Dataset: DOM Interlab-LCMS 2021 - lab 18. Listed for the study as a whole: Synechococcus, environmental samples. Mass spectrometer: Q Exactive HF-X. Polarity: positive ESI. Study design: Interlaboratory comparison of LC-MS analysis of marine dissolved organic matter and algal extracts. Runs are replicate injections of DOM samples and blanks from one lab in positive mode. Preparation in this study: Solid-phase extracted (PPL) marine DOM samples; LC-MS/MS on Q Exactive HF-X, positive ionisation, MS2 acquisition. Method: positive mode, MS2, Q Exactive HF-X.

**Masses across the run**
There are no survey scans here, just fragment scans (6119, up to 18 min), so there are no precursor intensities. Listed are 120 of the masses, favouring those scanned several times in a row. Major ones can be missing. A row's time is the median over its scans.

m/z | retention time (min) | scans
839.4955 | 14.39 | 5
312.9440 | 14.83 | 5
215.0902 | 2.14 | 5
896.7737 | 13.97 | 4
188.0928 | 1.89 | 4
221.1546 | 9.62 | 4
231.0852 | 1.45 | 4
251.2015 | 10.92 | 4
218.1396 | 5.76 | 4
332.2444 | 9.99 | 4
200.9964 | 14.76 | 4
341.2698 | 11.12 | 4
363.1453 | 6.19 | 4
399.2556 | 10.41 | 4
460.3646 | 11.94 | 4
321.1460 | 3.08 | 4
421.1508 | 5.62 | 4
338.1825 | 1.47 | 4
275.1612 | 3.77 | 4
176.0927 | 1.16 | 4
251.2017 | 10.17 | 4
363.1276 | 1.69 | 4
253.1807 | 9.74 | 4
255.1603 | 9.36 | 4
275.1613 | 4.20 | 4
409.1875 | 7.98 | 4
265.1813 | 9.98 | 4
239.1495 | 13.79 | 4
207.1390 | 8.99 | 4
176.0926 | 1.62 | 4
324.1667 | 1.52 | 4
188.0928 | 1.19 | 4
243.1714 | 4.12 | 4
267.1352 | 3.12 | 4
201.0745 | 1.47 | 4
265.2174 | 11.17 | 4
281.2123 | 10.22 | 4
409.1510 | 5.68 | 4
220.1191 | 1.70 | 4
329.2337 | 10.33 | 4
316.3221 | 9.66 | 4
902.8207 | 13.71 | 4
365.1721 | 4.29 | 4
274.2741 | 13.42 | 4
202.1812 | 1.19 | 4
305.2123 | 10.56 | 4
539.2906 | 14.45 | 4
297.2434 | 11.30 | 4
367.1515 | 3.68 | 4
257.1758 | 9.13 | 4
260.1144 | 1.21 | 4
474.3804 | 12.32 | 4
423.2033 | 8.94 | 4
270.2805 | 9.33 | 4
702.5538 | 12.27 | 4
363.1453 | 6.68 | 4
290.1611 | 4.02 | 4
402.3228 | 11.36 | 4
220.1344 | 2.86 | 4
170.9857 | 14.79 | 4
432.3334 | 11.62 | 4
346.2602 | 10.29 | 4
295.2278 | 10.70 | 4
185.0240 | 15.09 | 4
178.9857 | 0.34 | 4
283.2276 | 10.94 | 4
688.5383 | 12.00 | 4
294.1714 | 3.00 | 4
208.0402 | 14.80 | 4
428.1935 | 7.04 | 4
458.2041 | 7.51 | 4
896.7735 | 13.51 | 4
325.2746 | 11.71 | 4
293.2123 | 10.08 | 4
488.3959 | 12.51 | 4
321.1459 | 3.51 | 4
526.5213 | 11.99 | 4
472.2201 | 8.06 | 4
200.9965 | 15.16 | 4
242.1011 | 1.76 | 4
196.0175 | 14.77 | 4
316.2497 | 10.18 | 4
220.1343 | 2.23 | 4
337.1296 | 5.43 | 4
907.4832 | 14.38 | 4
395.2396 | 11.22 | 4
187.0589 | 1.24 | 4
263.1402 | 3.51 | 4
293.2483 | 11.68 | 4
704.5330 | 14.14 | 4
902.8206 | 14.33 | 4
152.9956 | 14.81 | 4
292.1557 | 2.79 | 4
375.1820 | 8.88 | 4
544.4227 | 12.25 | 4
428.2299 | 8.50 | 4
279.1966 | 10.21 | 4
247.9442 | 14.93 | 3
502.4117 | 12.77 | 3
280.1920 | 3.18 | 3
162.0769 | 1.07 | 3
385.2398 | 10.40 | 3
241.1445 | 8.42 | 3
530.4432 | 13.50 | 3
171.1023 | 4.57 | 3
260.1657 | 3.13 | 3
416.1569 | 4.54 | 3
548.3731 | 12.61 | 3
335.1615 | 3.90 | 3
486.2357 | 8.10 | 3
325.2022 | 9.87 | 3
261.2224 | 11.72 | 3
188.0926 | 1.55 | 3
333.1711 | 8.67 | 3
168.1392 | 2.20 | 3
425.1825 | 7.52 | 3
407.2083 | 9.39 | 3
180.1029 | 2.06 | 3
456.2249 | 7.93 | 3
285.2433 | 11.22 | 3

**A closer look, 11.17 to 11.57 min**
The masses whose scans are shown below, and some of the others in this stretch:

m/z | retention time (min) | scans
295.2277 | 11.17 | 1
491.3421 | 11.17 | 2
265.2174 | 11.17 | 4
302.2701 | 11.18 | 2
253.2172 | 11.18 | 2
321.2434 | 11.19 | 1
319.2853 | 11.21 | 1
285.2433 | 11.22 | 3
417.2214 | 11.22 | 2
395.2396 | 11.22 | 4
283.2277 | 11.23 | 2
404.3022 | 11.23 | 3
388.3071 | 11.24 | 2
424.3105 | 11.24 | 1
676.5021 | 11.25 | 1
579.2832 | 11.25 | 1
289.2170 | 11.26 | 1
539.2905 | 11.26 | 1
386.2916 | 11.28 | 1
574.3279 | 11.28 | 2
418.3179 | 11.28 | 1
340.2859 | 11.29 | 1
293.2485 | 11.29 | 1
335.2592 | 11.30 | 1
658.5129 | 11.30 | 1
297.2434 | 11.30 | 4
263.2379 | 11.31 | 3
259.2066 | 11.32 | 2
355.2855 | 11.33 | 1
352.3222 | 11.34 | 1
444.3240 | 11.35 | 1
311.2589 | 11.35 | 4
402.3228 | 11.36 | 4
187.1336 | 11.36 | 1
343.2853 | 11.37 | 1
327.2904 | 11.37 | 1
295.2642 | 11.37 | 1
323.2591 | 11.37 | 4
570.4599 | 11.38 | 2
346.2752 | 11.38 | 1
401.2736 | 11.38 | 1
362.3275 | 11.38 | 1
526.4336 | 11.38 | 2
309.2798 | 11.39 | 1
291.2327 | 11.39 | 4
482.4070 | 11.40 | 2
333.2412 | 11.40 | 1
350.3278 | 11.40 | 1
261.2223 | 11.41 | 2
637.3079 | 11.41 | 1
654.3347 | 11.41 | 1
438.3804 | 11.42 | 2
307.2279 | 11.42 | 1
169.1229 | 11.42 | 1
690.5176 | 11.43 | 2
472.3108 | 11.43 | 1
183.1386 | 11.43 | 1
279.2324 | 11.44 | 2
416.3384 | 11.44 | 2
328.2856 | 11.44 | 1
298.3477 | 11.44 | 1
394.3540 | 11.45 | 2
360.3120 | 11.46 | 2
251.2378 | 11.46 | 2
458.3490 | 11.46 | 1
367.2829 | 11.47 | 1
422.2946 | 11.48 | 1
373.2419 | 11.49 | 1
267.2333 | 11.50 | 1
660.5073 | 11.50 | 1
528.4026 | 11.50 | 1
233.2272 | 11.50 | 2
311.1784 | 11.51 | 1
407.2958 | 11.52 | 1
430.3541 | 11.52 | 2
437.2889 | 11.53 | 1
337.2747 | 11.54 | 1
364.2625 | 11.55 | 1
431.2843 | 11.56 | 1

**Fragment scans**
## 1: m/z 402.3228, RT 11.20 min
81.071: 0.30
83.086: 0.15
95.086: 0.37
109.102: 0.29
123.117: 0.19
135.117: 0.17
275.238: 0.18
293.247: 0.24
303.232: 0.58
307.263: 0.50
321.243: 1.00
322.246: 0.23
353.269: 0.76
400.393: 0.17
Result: Ion C22H44NO5+, likely [M+NH4]+ of C22H40O5; structure open. Confidence 0.97.
Peak assignments:
  81.071: C6H9+
  83.086: C6H11+
  95.086: C7H11+
  109.102: C8H13+
  123.117: C9H15+
  135.117: C10H15+
  275.238: C19H31O+
  293.247: C19H33O2+
  303.232: C20H31O2+
  307.263: C20H35O2+
  321.243: C20H33O3+
  353.269: C21H37O4+

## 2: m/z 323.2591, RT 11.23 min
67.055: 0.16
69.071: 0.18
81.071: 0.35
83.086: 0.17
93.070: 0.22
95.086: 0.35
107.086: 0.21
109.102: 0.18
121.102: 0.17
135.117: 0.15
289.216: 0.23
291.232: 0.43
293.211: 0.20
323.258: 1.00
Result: The ion is C20H35O3+. Confidence 1.00.
Peak assignments:
  67.055: C5H7+
  69.071: C5H9+
  81.071: C6H9+
  83.086: C6H11+
  93.070: C7H9+
  95.086: C7H11+
  107.086: C8H11+
  109.102: C8H13+
  121.102: C9H13+
  135.117: C10H15+
  289.216: C19H29O2+
  291.232: C19H31O2+
  293.211: C18H29O3+
  323.258: precursor

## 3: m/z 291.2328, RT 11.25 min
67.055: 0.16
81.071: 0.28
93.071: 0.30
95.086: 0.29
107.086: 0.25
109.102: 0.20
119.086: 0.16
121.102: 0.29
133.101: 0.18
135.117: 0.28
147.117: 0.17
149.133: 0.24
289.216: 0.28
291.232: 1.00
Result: The ion is C19H31O2+. Confidence 1.00. Likely class: Fatty Acyls.
Peak assignments:
  67.055: C5H7+
  81.071: C6H9+
  93.071: C7H9+
  95.086: C7H11+
  107.086: C8H11+
  109.102: C8H13+
  119.086: C9H11+
  121.102: C9H13+
  133.101: C10H13+
  135.117: C10H15+
  147.117: C11H15+
  149.133: C11H17+
  291.232: precursor

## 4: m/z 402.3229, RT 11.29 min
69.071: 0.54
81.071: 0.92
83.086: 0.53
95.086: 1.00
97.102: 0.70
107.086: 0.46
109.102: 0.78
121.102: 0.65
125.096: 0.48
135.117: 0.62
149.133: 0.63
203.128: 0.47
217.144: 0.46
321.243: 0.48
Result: Ion C22H44NO5+, likely [M+NH4]+ of C22H40O5; structure open. Confidence 0.96. Likely class: Fatty Acyls.
Peak assignments:
  69.071: C5H9+
  81.071: C6H9+
  83.086: C6H11+
  95.086: C7H11+
  97.102: C7H13+
  107.086: C8H11+
  109.102: C8H13+
  121.102: C9H13+
  125.096: C8H13O+
  135.117: C10H15+
  149.133: C11H17+
  203.128: C10H19O4+
  217.144: C11H21O4+
  321.243: C20H33O3+

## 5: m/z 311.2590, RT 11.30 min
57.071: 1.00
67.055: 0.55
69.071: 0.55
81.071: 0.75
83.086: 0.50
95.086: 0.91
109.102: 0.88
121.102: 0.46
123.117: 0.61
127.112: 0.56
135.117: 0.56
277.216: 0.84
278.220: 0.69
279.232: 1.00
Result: The ion is C19H35O3+. Confidence 1.00.
Peak assignments:
  57.071: C4H9+
  67.055: C5H7+
  69.071: C5H9+
  81.071: C6H9+
  83.086: C6H11+
  95.086: C7H11+
  109.102: C8H13+
  121.102: C9H13+
  123.117: C9H15+
  127.112: C8H15O+
  135.117: C10H15+
  277.216: C18H29O2+
  279.232: C18H31O2+

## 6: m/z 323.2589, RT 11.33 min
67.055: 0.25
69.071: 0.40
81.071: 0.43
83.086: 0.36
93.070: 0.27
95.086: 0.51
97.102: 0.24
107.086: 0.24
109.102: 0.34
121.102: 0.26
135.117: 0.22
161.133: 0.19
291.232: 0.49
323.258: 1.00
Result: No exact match. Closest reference: FA 18:1;O methyl ester ([M+H-H2O]+ 295.2632), shifted by +27.9949 (+CO). Ion formula C20H35O3+. The link is tentative.
Peak assignments:
  67.055: C5H7+
  69.071: C5H9+
  81.071: C6H9+
  83.086: C6H11+
  93.070: C7H9+
  95.086: C7H11+
  97.102: C7H13+
  107.086: C8H11+
  109.102: C8H13+
  121.102: C9H13+
  135.117: C10H15+
  161.133: C12H17+
  291.232: C19H31O2+
  323.258: precursor

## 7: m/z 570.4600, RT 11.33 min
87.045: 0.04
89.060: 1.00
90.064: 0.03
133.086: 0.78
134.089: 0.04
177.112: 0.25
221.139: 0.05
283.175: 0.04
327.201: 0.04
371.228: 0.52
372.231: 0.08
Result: Ion C29H64NO9+, likely [M+NH4]+ of C29H60O9; structure open. Confidence 0.96. Likely class: Organooxygen compounds.
Peak assignments:
  89.060: C4H9O2+
  133.086: C6H13O3+
  177.112: C8H17O4+
  221.139: C10H21O5+
  371.228: C16H35O9+
Chance of each structure for C29H60O9 [M+NH4]+:
  CCCCCCCCCCCC(C)OCCOCCOCCOCCOCCOCCOCCOCCO (0.26)
  CCCCCCCCCCCCCOCCOCCOCCOCCOCCOCCOCCOCCO (0.14)
  CCCCCCCCCCC(CC)OCCOCCOCCOCCOCCOCCOCCOCCO (in silico) (0.04)
  CCCCCCC(CCCCCC)OCCOCCOCCOCCOCCOCCOCCOCCO (in silico) (0.03)
  not listed (0.53)

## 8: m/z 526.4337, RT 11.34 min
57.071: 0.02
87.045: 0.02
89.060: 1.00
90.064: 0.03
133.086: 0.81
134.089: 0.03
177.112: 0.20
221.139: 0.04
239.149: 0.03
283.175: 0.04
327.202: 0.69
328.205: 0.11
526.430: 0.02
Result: Ion C27H60NO8+, likely [M+NH4]+ of C27H56O8; structure open. Confidence 0.98. Likely class: Organooxygen compounds.
Peak assignments:
  283.175: C12H27O7+
  327.202: C14H31O8+
  526.430: precursor
Chance of each structure for C27H56O8 [M+NH4]+:
  CCCCCCCCCCCCCOCCOCCOCCOCCOCCOCCOCCO (0.19)
  CCCCCCCCCCCC(C)OCCOCCOCCOCCOCCOCCOCCO (in silico) (0.10)
  not listed (0.71)

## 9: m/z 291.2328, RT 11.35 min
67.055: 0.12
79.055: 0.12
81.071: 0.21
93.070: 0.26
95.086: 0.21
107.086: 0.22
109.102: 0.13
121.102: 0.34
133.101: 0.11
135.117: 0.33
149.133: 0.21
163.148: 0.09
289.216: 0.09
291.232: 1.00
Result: The ion is C19H31O2+. Confidence 1.00. Likely class: Fatty Acyls.
Peak assignments:
  67.055: C5H7+
  79.055: C6H7+
  81.071: C6H9+
  93.070: C7H9+
  95.086: C7H11+
  107.086: C8H11+
  109.102: C8H13+
  121.102: C9H13+
  133.101: C10H13+
  135.117: C10H15+
  149.133: C11H17+
  163.148: C12H19+
  291.232: precursor

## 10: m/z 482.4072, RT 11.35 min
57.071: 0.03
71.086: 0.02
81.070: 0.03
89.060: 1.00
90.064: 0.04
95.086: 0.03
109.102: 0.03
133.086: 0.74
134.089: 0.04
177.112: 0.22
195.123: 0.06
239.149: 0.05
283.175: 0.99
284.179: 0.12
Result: Ion C25H56NO7+, likely [M+NH4]+ of C25H52O7; structure open. Confidence 0.91. Likely class: Organooxygen compounds.
Peak assignments:
  195.123: C8H19O5+
  239.149: C10H23O6+
  283.175: C12H27O7+
Chance of each structure for C25H52O7 [M+NH4]+:
  CCCCCCCCCCCCCOCCOCCOCCOCCOCCOCCO (0.28)
  CCCCCCCCCCCC(C)OCCOCCOCCOCCOCCOCCO (in silico) (0.06)
  not listed (0.66)

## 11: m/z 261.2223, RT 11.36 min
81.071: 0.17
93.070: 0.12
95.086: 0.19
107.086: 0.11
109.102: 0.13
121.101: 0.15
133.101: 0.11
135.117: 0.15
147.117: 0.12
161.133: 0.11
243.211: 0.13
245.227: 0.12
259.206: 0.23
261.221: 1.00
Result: The ion is C18H29O+. Confidence 1.00.
Peak assignments:
  81.071: C6H9+
  93.070: C7H9+
  95.086: C7H11+
  107.086: C8H11+
  109.102: C8H13+
  121.101: C9H13+
  133.101: C10H13+
  135.117: C10H15+
  147.117: C11H15+
  161.133: C12H17+
  243.211: C18H27+
  261.221: precursor

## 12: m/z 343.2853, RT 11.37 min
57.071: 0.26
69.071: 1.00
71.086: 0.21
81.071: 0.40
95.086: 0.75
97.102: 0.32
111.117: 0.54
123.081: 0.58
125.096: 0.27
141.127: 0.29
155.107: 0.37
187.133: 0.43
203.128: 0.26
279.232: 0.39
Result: Ion C20H39O4+, likely [M+H]+ of C20H38O4; structure open. Confidence 0.88.
Peak assignments:
  57.071: C4H9+
  69.071: C5H9+
  71.086: C5H11+
  81.071: C6H9+
  95.086: C7H11+
  97.102: C7H13+
  111.117: C8H15+
  123.081: C8H11O+
  125.096: C8H13O+
  141.127: C9H17O+
  155.107: C9H15O2+
  187.133: C10H19O3+
  203.128: C10H19O4+
  279.232: C18H31O2+

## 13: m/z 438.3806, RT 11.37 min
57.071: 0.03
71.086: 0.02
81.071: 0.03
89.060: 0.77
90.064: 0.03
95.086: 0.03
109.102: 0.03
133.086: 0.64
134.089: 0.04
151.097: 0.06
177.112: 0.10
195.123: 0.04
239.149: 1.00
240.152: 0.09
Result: Ion C23H52NO6+, likely [M+NH4]+ of C23H48O6; structure open. Confidence 0.95. Likely class: Organooxygen compounds.
Peak assignments:
  151.097: C6H15O4+
  195.123: C8H19O5+
  239.149: C10H23O6+
Chance of each structure for C23H48O6 [M+NH4]+:
  2-[2-[2-[2-(2-tridecoxyethoxy)ethoxy]ethoxy]ethoxy]ethanol, CCCCCCCCCCCCCOCCOCCOCCOCCOCCO (0.22)
  CCCCCCCCCCCC(C)OCCOCCOCCOCCOCCO (in silico) (0.05)
  not listed (0.73)

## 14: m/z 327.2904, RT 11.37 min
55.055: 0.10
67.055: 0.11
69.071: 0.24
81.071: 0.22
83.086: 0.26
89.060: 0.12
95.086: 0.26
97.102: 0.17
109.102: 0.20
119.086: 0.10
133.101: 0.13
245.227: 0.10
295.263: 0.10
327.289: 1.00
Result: Ion C20H39O3+, likely [M+H]+ of C20H38O3; structure open. Confidence 0.74.
Peak assignments:
  55.055: C4H7+
  67.055: C5H7+
  69.071: C5H9+
  81.071: C6H9+
  83.086: C6H11+
  95.086: C7H11+
  97.102: C7H13+
  109.102: C8H13+
  119.086: C9H11+
  133.101: C10H13+
  245.227: C18H29+
  295.263: C19H35O2+
  327.289: precursor
Chance of each structure for C20H38O3 [M+H]+:
  ethyl 8-(3-octyloxiran-2-yl)octanoate, CCCCCCCCC1OC1CCCCCCCC(=O)OCC (0.15)
  not listed (0.85)

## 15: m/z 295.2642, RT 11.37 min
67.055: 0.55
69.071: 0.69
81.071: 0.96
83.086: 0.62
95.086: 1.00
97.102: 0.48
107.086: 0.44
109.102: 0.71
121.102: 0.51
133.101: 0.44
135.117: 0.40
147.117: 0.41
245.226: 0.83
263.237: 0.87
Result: The ion is C19H35O2+. Confidence 1.00. Likely class: Fatty Acyls.
Peak assignments:
  67.055: C5H7+
  69.071: C5H9+
  81.071: C6H9+
  83.086: C6H11+
  95.086: C7H11+
  97.102: C7H13+
  107.086: C8H11+
  109.102: C8H13+
  121.102: C9H13+
  133.101: C10H13+
  135.117: C10H15+
  147.117: C11H15+
  245.226: C18H29+
  263.237: C18H31O+

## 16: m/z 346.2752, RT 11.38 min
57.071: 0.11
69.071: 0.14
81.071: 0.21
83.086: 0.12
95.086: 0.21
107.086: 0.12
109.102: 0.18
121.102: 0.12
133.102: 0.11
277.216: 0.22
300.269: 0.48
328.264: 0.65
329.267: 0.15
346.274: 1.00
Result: The ion is C22H36NO2+. Confidence 0.99.
Peak assignments:
  57.071: C4H9+
  69.071: C5H9+
  81.071: C6H9+
  83.086: C6H11+
  95.086: C7H11+
  107.086: C8H11+
  109.102: C8H13+
  121.102: C9H13+
  133.102: C10H13+
  277.216: C18H29O2+
  300.269: C21H34N+
  328.264: C22H34NO+
  346.274: precursor

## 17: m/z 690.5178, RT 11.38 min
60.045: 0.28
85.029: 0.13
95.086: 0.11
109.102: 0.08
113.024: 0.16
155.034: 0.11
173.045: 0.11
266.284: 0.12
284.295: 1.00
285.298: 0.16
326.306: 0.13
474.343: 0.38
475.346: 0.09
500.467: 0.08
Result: Candidate ion formulas, none certain: C37H72NO10+ 0.64. If C37H72NO10+: fragments: 500.467 C30H62NO4+, 474.343 C25H48NO7+, 326.306 C20H40NO2+, 284.295 C18H38NO+, 266.284 C18H36N+, 173.045 C7H9O5+, 155.034 C7H7O4+, 113.024 C5H5O3+, 109.102 C8H13+, 95.086 C7H11+, 85.029 C4H5O2+. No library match.

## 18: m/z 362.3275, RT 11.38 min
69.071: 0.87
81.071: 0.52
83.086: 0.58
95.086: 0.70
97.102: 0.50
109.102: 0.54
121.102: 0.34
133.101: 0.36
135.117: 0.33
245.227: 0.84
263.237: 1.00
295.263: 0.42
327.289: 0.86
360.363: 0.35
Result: Ion C20H44NO4+, likely [M+NH4]+ of C20H40O4; structure open. Confidence 0.98. Likely class: Fatty Acyls.
Peak assignments:
  69.071: C5H9+
  81.071: C6H9+
  83.086: C6H11+
  95.086: C7H11+
  97.102: C7H13+
  109.102: C8H13+
  121.102: C9H13+
  133.101: C10H13+
  135.117: C10H15+
  245.227: C18H29+
  263.237: C18H31O+
  295.263: C19H35O2+
  327.289: C20H39O3+

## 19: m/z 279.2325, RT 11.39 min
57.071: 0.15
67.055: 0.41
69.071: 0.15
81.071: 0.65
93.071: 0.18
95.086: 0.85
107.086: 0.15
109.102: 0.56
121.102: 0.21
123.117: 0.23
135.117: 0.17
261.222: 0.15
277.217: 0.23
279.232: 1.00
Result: The ion is C18H31O2+. Confidence 1.00. Likely class: Fatty Acyls.
Peak assignments:
  57.071: C4H9+
  67.055: C5H7+
  69.071: C5H9+
  81.071: C6H9+
  93.071: C7H9+
  95.086: C7H11+
  107.086: C8H11+
  109.102: C8H13+
  121.102: C9H13+
  123.117: C9H15+
  135.117: C10H15+
  261.222: C18H29O+
  279.232: precursor

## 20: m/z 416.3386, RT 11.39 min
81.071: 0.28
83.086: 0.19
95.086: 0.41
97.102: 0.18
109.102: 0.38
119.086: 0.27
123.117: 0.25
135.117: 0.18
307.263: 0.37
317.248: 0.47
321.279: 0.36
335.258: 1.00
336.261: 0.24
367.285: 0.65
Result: Ion C23H46NO5+, likely [M+NH4]+ of C23H42O5; structure open. Confidence 0.96.
Peak assignments:
  81.071: C6H9+
  83.086: C6H11+
  95.086: C7H11+
  97.102: C7H13+
  109.102: C8H13+
  119.086: C9H11+
  123.117: C9H15+
  135.117: C10H15+
  307.263: C20H35O2+
  317.248: C21H33O2+
  321.279: C21H37O2+
  335.258: C21H35O3+
  367.285: C22H39O4+

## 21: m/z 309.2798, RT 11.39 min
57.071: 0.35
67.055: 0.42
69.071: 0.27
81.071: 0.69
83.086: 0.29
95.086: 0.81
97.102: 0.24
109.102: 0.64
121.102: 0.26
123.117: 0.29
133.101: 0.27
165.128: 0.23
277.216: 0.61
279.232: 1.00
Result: Elutes with scan 14, and together they fit one molecule, C20H38O3, as [M+H]+ there and [M+H-H2O]+ here. So this ion is probably C20H37O2+.
Peak assignments:
  57.071: C4H9+
  67.055: C5H7+
  69.071: C5H9+
  81.071: C6H9+
  83.086: C6H11+
  95.086: C7H11+
  97.102: C7H13+
  109.102: C8H13+
  121.102: C9H13+
  123.117: C9H15+
  133.101: C10H13+
  165.128: C11H17O+
  279.232: C18H31O2+

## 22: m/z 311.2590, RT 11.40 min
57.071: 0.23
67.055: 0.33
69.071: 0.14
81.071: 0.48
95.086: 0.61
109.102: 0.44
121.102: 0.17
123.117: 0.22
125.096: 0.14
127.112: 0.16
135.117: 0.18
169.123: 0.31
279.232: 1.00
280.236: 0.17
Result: The ion is C19H35O3+. Confidence 1.00. Likely class: Fatty Acyls.
Peak assignments:
  57.071: C4H9+
  67.055: C5H7+
  69.071: C5H9+
  81.071: C6H9+
  95.086: C7H11+
  109.102: C8H13+
  121.102: C9H13+
  123.117: C9H15+
  125.096: C8H13O+
  127.112: C8H15O+
  135.117: C10H15+
  169.123: C10H17O2+
  279.232: C18H31O2+

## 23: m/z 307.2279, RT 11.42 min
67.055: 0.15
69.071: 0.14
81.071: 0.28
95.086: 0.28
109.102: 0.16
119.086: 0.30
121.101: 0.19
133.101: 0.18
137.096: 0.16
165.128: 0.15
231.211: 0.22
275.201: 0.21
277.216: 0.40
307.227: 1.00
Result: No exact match. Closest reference: FA 18:3;O ([M+H]+ 295.2268), shifted by +12.0000 (+C). Likely C19H30O3, observed as [M+H]+. The formula is firmer than the structure.
Peak assignments:
  67.055: C5H7+
  69.071: C5H9+
  81.071: C6H9+
  95.086: C7H11+
  109.102: C8H13+
  119.086: C9H11+
  121.101: C9H13+
  133.101: C10H13+
  137.096: C9H13O+
  165.128: C11H17O+
  277.216: C18H29O2+
  307.227: precursor

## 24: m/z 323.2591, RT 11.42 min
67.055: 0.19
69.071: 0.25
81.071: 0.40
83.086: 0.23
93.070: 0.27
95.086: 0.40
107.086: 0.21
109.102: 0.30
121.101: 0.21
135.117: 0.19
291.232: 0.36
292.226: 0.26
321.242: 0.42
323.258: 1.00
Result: The ion is C20H35O3+. Confidence 1.00.
Peak assignments:
  67.055: C5H7+
  69.071: C5H9+
  81.071: C6H9+
  83.086: C6H11+
  93.070: C7H9+
  95.086: C7H11+
  107.086: C8H11+
  109.102: C8H13+
  121.101: C9H13+
  135.117: C10H15+
  291.232: C19H31O2+
  323.258: precursor

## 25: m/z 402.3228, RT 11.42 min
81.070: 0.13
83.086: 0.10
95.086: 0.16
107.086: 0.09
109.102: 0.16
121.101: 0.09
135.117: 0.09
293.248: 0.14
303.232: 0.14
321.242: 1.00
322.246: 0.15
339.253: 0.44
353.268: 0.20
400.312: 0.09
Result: Ion C22H44NO5+, likely [M+NH4]+ of C22H40O5; structure open. Confidence 0.95.
Peak assignments:
  81.070: C6H9+
  83.086: C6H11+
  95.086: C7H11+
  107.086: C8H11+
  109.102: C8H13+
  121.101: C9H13+
  135.117: C10H15+
  293.248: C19H33O2+
  303.232: C20H31O2+
  321.242: C20H33O3+
  339.253: C20H35O4+
  353.268: C21H37O4+

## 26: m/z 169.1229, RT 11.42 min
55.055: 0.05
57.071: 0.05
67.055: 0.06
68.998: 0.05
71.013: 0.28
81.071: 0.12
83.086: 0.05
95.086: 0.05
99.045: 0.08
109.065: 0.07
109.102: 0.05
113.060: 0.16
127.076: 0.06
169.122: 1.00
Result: The ion is C10H17O2+. Confidence 1.00.
Peak assignments:
  55.055: C4H7+
  57.071: C4H9+
  67.055: C5H7+
  68.998: C3HO2+
  71.013: C3H3O2+
  81.071: C6H9+
  83.086: C6H11+
  95.086: C7H11+
  99.045: C5H7O2+
  109.065: C7H9O+
  109.102: C8H13+
  113.060: C6H9O2+
  127.076: C7H11O2+
  169.122: precursor

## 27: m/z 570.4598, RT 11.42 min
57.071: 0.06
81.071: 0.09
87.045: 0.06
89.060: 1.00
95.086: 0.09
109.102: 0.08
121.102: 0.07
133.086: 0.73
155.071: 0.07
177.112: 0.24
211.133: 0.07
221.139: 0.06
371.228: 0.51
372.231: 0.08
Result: Ion C29H64NO9+, likely [M+NH4]+ of C29H60O9; structure open. Confidence 0.91. Likely class: Organooxygen compounds.
Peak assignments:
  57.071: C4H9+
  81.071: C6H9+
  87.045: C4H7O2+
  89.060: C4H9O2+
  95.086: C7H11+
  109.102: C8H13+
  121.102: C9H13+
  133.086: C6H13O3+
  155.071: C8H11O3+
  177.112: C8H17O4+
  211.133: C12H19O3+
  221.139: C10H21O5+
  371.228: C16H35O9+
Chance of each structure for C29H60O9 [M+NH4]+:
  CCCCCCCCCCCC(C)OCCOCCOCCOCCOCCOCCOCCOCCO (0.26)
  CCCCCCCCCCCCCOCCOCCOCCOCCOCCOCCOCCOCCO (0.14)
  CCCCCCCCCCC(CC)OCCOCCOCCOCCOCCOCCOCCOCCO (in silico) (0.04)
  CCCCCCC(CCCCCC)OCCOCCOCCOCCOCCOCCOCCOCCO (in silico) (0.03)
  not listed (0.53)

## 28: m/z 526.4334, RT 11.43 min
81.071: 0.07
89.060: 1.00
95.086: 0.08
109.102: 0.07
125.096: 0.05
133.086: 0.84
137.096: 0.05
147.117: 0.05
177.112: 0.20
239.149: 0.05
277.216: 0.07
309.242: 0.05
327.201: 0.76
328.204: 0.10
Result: Ion C27H60NO8+, likely [M+NH4]+ of C27H56O8; structure open. Confidence 0.94. Likely class: Organooxygen compounds.
Peak assignments:
  81.071: C6H9+
  95.086: C7H11+
  109.102: C8H13+
  125.096: C8H13O+
  137.096: C9H13O+
  147.117: C11H15+
  239.149: C10H23O6+
  277.216: C18H29O2+
  327.201: C14H31O8+
Chance of each structure for C27H56O8 [M+NH4]+:
  CCCCCCCCCCCCCOCCOCCOCCOCCOCCOCCOCCO (0.19)
  CCCCCCCCCCCC(C)OCCOCCOCCOCCOCCOCCOCCO (in silico) (0.10)
  not listed (0.71)

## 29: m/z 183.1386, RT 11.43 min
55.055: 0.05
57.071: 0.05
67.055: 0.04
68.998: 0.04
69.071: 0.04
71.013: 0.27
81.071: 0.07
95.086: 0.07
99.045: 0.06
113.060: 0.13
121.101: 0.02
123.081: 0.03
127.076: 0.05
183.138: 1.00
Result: Ion C11H19O2+, likely [M+H]+ of C11H18O2; structure open. Confidence 0.96.
Peak assignments:
  55.055: C4H7+
  57.071: C4H9+
  67.055: C5H7+
  68.998: C3HO2+
  69.071: C5H9+
  71.013: C3H3O2+
  81.071: C6H9+
  95.086: C7H11+
  99.045: C5H7O2+
  113.060: C6H9O2+
  121.101: C9H13+
  123.081: C8H11O+
  127.076: C7H11O2+
  183.138: precursor
Chance of each structure for C11H18O2 [M+H]+:
  2-hexyl-2,3-dihydropyran-4-one, CCCCCCC1CC(=O)C=CO1 (0.18)
  4-hexyl-3-hydroxycyclopent-2-en-1-one, CCCCCCC1CC(=O)C=C1O (0.04)
  3-methyl-2-pentyl-2,3-dihydropyran-4-one, CCCCCC1OC=CC(=O)C1C (0.04)
  2-methyl-2-pentyl-3H-pyran-4-one, CCCCCC1(C)CC(=O)C=CO1 (0.04)
  not listed (0.70)

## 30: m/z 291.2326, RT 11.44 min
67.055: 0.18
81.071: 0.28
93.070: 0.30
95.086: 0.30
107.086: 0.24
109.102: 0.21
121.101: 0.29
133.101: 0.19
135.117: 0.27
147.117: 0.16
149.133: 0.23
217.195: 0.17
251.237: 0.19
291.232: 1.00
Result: The ion is C19H31O2+. Confidence 1.00. Likely class: Fatty Acyls.
Peak assignments:
  67.055: C5H7+
  81.071: C6H9+
  93.070: C7H9+
  95.086: C7H11+
  107.086: C8H11+
  109.102: C8H13+
  121.101: C9H13+
  133.101: C10H13+
  135.117: C10H15+
  147.117: C11H15+
  149.133: C11H17+
  217.195: C16H25+
  291.232: precursor

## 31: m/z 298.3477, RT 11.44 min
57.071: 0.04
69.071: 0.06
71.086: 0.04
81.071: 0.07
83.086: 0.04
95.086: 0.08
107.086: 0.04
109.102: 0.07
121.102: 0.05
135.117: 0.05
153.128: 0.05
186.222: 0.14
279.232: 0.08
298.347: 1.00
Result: Ion formula probably C20H44N+.

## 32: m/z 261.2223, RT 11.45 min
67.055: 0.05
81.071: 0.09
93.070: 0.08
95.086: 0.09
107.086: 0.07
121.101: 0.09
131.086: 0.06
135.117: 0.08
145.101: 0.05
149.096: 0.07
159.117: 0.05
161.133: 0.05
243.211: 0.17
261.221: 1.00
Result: The ion is C18H29O+. Confidence 1.00. Likely class: Fatty Acyls.
Peak assignments:
  67.055: C5H7+
  81.071: C6H9+
  93.070: C7H9+
  95.086: C7H11+
  107.086: C8H11+
  121.101: C9H13+
  131.086: C10H11+
  135.117: C10H15+
  145.101: C11H13+
  149.096: C10H13O+
  159.117: C12H15+
  161.133: C12H17+
  243.211: C18H27+
  261.221: precursor

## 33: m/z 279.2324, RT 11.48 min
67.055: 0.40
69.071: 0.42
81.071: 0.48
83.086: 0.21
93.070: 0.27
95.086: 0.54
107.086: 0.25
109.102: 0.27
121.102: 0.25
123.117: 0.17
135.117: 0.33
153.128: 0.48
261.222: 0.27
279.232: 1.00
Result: The ion is C18H31O2+. Confidence 1.00. Likely class: Fatty Acyls.
Peak assignments:
  67.055: C5H7+
  69.071: C5H9+
  81.071: C6H9+
  83.086: C6H11+
  93.070: C7H9+
  95.086: C7H11+
  107.086: C8H11+
  109.102: C8H13+
  121.102: C9H13+
  123.117: C9H15+
  135.117: C10H15+
  153.128: C10H17O+
  261.222: C18H29O+
  279.232: precursor

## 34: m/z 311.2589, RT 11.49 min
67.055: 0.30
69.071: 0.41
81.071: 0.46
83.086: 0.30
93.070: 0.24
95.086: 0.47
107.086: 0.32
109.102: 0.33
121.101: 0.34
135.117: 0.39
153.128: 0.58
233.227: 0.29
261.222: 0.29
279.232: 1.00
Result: The ion is C19H35O3+. Confidence 1.00.
Peak assignments:
  67.055: C5H7+
  69.071: C5H9+
  81.071: C6H9+
  83.086: C6H11+
  93.070: C7H9+
  95.086: C7H11+
  107.086: C8H11+
  109.102: C8H13+
  121.101: C9H13+
  135.117: C10H15+
  153.128: C10H17O+
  233.227: C17H29+
  261.222: C18H29O+
  279.232: C18H31O2+

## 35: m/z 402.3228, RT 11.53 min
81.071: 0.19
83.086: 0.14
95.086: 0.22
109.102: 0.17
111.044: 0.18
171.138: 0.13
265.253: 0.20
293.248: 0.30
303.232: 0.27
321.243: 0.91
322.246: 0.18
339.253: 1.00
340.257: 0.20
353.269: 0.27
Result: Ion C22H44NO5+, likely [M+NH4]+ of C22H40O5; structure open. Confidence 0.97.
Peak assignments:
  81.071: C6H9+
  83.086: C6H11+
  95.086: C7H11+
  109.102: C8H13+
  111.044: C6H7O2+
  171.138: C10H19O2+
  265.253: C18H33O+
  293.248: C19H33O2+
  303.232: C20H31O2+
  321.243: C20H33O3+
  339.253: C20H35O4+
  353.269: C21H37O4+

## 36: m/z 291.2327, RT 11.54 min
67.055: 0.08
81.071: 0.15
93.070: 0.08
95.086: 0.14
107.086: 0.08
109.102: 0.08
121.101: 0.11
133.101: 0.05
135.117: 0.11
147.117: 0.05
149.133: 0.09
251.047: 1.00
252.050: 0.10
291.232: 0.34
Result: The ion is C19H31O2+. Some main peaks are unassigned, so the spectrum may be mixed.

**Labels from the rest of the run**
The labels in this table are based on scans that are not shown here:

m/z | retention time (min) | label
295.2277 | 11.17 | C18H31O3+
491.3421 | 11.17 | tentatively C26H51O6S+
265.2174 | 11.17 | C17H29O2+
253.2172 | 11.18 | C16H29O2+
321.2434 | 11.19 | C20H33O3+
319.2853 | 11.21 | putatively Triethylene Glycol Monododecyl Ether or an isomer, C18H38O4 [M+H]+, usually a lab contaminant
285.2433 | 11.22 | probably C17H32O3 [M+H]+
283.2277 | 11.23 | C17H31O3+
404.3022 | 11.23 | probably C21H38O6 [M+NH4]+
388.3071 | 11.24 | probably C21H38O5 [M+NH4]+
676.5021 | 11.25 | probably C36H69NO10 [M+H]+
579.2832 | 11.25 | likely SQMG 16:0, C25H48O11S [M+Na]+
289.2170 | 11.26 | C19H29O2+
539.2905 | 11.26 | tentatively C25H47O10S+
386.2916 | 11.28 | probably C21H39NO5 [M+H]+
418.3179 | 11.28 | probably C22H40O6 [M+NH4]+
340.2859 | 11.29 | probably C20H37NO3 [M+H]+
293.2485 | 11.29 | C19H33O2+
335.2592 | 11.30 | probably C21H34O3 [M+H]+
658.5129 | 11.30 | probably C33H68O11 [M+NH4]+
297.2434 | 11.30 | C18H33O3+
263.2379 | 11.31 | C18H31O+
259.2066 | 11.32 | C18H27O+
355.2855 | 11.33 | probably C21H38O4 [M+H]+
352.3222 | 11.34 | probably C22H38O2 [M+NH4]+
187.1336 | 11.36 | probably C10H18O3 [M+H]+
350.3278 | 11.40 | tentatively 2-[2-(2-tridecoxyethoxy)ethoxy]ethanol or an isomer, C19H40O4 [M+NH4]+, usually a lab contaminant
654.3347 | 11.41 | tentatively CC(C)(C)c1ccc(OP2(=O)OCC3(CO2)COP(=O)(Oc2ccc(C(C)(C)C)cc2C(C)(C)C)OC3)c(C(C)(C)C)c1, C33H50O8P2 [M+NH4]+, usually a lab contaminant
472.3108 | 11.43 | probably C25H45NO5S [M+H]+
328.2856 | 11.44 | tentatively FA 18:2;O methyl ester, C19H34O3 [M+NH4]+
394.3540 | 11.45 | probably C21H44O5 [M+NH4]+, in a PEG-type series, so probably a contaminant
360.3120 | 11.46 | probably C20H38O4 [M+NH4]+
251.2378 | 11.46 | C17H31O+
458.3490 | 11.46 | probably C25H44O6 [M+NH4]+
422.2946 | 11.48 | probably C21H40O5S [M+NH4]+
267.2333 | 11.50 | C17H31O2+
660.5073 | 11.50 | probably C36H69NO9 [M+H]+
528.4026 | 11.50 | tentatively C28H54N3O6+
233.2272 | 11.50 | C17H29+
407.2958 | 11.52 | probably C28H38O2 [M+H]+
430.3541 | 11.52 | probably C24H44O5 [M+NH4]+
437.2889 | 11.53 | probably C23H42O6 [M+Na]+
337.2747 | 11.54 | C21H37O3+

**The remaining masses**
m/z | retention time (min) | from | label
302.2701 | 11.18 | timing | probably [M+NH4]+ of the molecule that gives 285.2433 (C17H32O3)
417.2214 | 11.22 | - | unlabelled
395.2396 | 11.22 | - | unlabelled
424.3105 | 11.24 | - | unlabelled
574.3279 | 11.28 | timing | probably [M+NH4]+ of the molecule that gives 579.2832 (likely SQMG 16:0)
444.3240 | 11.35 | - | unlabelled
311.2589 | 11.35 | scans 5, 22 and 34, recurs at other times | C19H35O3+ (perhaps background, or a peak's tail)
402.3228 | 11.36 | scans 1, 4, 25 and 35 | probably C22H40O5 [M+NH4]+
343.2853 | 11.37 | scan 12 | probably C20H38O4 [M+H]+
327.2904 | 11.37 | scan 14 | probably C20H38O3 [M+H]+
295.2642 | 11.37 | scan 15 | C19H35O2+
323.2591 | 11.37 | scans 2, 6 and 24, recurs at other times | C20H35O3+ (perhaps background, or a peak's tail)
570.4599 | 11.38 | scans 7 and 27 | probably C29H60O9 [M+NH4]+, in a PEG-type series, so probably a contaminant
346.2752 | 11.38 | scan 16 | C22H36NO2+
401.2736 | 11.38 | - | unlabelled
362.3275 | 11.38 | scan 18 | probably C20H40O4 [M+NH4]+
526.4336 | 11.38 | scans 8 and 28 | probably C27H56O8 [M+NH4]+, in a PEG-type series, so probably a contaminant
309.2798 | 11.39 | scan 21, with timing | probably [M+H-H2O]+ of the molecule that gives 327.2904 (C20H38O3)
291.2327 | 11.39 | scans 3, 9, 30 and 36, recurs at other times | C19H31O2+ (perhaps background, or a peak's tail)
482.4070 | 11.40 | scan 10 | probably C25H52O7 [M+NH4]+, in a PEG-type series, so probably a contaminant
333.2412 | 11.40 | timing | probably [M+Na]+ of the molecule that gives 328.2856 (tentatively FA 18:2;O methyl ester)
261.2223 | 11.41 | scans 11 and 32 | C18H29O+
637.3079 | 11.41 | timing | probably [M+H]+ of the molecule that gives 654.3347 (C33H50O8P2), usually a lab contaminant
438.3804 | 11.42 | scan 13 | probably C23H48O6 [M+NH4]+, in a PEG-type series, so probably a contaminant
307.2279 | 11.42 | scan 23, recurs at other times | probably C19H30O3 [M+H]+ (perhaps background, or a peak's tail)
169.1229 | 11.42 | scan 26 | C10H17O2+
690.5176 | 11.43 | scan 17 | unlabelled
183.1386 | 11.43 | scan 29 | probably C11H18O2 [M+H]+
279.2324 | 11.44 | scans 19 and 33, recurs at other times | C18H31O2+ (perhaps background, or a peak's tail)
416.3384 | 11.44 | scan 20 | probably C23H42O5 [M+NH4]+
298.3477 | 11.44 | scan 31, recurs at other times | tentatively C20H44N+ (perhaps background, or a peak's tail)
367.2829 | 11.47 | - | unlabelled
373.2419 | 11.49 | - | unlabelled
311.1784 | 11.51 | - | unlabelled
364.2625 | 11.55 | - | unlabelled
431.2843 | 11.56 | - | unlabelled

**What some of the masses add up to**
- At 11.22 min, 2 masses probably come from one molecule, C17H32O3: 285.2433 [M+H]+ and 302.2701 [M+NH4]+.
- At 11.25 min, 2 masses probably come from one molecule, likely SQMG 16:0 (C25H48O11S): 579.2832 [M+Na]+ and 574.3279 [M+NH4]+.
- At 11.37 min, 2 masses probably come from one molecule, C20H38O3: 327.2904 [M+H]+ and 309.2798 [M+H-H2O]+.
- At 11.41 min, 2 masses probably come from one molecule, tentatively CC(C)(C)c1ccc(OP2(=O)OCC3(CO2)COP(=O)(Oc2ccc(C(C)(C)C)cc2C(C)(C)C)OC3)c(C(C)(C)C)c1 (C33H50O8P2), usually a lab contaminant: 654.3347 [M+NH4]+ and 637.3079 [M+H]+.
- At 11.44 min, 2 masses probably come from one molecule, tentatively FA 18:2;O methyl ester (C19H34O3): 328.2856 [M+NH4]+ and 333.2412 [M+Na]+.